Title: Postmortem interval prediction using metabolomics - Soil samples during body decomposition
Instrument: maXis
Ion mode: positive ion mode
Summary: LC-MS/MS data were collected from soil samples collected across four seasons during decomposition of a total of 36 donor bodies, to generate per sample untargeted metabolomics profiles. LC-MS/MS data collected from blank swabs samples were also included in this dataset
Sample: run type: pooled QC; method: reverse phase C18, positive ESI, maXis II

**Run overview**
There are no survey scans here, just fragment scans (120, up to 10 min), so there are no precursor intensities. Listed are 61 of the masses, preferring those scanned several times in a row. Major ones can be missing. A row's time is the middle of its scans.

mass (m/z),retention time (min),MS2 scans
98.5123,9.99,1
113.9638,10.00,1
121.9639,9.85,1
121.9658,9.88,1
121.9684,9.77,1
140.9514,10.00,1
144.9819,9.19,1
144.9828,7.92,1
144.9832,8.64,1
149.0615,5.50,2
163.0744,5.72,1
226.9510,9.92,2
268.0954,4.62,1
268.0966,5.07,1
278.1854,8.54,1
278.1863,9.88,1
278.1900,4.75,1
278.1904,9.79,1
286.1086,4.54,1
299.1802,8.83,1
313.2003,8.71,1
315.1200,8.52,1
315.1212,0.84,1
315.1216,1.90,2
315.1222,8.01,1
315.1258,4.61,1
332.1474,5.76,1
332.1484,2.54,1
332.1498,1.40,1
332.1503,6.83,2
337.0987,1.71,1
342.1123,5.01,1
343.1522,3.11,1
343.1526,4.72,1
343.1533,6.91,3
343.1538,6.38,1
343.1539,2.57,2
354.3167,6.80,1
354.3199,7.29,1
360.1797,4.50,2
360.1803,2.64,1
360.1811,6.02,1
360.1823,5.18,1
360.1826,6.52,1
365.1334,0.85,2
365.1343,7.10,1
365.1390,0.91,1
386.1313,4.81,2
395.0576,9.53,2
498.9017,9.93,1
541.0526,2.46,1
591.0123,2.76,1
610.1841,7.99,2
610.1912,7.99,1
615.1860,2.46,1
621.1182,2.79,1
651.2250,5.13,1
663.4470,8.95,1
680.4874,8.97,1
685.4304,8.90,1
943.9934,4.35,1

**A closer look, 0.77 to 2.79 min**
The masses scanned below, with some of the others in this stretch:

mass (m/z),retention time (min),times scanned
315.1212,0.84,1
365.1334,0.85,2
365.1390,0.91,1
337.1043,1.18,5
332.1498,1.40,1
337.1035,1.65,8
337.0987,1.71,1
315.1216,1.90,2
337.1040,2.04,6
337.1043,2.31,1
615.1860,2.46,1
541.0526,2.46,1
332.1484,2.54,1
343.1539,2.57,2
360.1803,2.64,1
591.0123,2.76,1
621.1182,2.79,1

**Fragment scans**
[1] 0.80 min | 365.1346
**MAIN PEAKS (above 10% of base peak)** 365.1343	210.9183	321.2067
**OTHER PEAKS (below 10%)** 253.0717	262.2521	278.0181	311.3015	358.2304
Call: The ion is C20H22NaO5+. This ion alone may not settle the call.

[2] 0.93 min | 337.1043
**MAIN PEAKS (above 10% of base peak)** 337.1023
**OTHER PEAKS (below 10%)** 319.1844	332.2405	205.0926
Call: Best ion formula, uncertain: C18H18NaO5+. This ion alone may not settle the call.

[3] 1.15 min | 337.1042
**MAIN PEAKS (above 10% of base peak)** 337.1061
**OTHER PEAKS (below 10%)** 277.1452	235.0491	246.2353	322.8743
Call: The ion is C18H18NaO5+. This ion alone may not settle the call.

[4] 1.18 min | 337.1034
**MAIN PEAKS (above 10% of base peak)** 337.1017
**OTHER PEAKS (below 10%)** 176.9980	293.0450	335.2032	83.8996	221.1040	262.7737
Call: The ion is C18H18NaO5+. This ion alone may not settle the call.

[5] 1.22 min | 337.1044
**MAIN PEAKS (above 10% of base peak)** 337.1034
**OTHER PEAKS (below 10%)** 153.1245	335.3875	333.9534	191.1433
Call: Best ion formula, uncertain: C18H18NaO5+. This ion alone may not settle the call.

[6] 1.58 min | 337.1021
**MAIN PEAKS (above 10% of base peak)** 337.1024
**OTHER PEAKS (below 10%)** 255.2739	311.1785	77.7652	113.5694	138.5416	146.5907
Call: Best ion formula, uncertain: C18H18NaO5+. This ion alone may not settle the call.

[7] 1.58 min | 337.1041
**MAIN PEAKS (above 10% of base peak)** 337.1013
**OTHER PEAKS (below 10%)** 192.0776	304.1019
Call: Likely Diethylene glycol dibenzoate, O=C(OCCOCCOC(=O)c1ccccc1)c1ccccc1 (C18H18O5, [M+Na]+). This ion alone may not settle the call.

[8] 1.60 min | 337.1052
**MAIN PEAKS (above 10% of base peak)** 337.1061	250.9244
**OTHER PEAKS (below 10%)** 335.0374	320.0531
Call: Best ion formula, uncertain: C20H17O5+.

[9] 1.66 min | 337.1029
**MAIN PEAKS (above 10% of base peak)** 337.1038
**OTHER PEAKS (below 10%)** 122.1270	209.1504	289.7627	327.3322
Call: The ion is C18H18NaO5+. This ion alone may not settle the call.

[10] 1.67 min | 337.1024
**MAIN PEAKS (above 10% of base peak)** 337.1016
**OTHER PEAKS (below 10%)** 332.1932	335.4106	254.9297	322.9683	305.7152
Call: The ion is C18H18NaO5+. This ion alone may not settle the call.

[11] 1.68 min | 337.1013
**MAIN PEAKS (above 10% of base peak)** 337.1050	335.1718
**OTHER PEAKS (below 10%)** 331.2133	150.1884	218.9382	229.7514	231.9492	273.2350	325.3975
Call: The ion is C18H18NaO5+. This ion alone may not settle the call.

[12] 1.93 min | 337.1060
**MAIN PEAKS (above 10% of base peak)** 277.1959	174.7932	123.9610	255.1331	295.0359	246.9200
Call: Best ion formula, uncertain: C18H18NaO5+. This ion alone may not settle the call.

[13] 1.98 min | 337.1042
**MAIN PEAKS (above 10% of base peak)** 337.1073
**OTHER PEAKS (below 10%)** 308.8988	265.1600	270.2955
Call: Best ion formula, uncertain: C18H18NaO5+. This ion alone may not settle the call.

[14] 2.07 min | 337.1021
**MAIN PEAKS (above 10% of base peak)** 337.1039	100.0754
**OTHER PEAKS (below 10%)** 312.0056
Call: Best ion formula, uncertain: C18H18NaO5+. This ion alone may not settle the call.

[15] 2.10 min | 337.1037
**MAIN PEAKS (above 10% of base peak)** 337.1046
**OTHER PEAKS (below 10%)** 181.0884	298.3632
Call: The ion is C18H18NaO5+. This ion alone may not settle the call.

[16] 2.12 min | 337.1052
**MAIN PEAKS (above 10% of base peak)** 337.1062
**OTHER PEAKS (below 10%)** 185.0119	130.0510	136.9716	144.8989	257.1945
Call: Best ion formula, uncertain: C18H18NaO5+. This ion alone may not settle the call.

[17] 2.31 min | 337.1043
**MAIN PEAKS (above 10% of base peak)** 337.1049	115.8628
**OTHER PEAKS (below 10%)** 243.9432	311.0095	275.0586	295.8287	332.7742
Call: Best ion formula, uncertain: C18H18NaO5+. This ion alone may not settle the call.

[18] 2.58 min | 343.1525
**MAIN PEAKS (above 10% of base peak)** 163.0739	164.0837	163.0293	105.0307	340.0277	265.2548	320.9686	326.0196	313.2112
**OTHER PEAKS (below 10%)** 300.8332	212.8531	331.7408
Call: Likely Di(propylene glycol) dibenzoate, CC(COCC(C)OC(=O)c1ccccc1)OC(=O)c1ccccc1 (C20H22O5, [M+H]+). This scan alone may not settle the call.
Peak formulas, by exact mass: m/z 163.0739 C10H11O2+ (*CC(C)OC(=O)c1ccccc1)
Structure candidates for C20H22O5 [M+H]+, most likely first: Di(propylene glycol) dibenzoate, CC(COCC(C)OC(=O)c1ccccc1)OC(=O)c1ccccc1: 74% | 2-(2-benzoyloxypropoxy)propyl benzoate, CC(COC(=O)c1ccccc1)OCC(C)OC(=O)c1ccccc1: 4% | something else: 22%

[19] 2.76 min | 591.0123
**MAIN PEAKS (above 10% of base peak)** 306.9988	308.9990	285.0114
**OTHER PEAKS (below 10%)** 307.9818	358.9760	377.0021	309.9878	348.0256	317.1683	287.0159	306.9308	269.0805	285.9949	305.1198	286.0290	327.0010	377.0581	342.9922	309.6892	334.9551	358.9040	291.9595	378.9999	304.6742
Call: Best ion formula, uncertain: C20H18Cl2N8NaO4S2+. This scan alone may not settle the call.

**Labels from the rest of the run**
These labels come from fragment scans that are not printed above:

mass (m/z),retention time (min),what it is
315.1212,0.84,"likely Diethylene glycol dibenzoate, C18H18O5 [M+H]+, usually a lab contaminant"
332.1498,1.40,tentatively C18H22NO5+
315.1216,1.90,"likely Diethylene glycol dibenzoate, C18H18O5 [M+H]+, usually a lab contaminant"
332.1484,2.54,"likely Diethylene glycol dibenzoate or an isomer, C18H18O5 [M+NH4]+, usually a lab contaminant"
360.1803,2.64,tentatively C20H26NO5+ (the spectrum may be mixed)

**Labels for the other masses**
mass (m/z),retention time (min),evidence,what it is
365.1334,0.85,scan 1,probably C20H22NaO5+
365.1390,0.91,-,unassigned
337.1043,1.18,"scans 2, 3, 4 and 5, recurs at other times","tentatively C18H18NaO5+ (perhaps background, or a peak's tail)"
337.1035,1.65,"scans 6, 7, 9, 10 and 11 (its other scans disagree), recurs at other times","likely Diethylene glycol dibenzoate, C18H18O5 [M+Na]+, usually a lab contaminant (perhaps background, or a peak's tail)"
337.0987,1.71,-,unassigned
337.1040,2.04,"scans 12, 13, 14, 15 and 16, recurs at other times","tentatively C18H18NaO5+ (perhaps background, or a peak's tail)"
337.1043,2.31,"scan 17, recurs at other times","tentatively C18H18NaO5+ (perhaps background, or a peak's tail)"
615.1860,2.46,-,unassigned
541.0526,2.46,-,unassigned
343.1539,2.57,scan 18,"likely Di(propylene glycol) dibenzoate, C20H22O5 [M+H]+, usually a lab contaminant"
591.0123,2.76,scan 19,tentatively C20H18Cl2N8NaO4S2+
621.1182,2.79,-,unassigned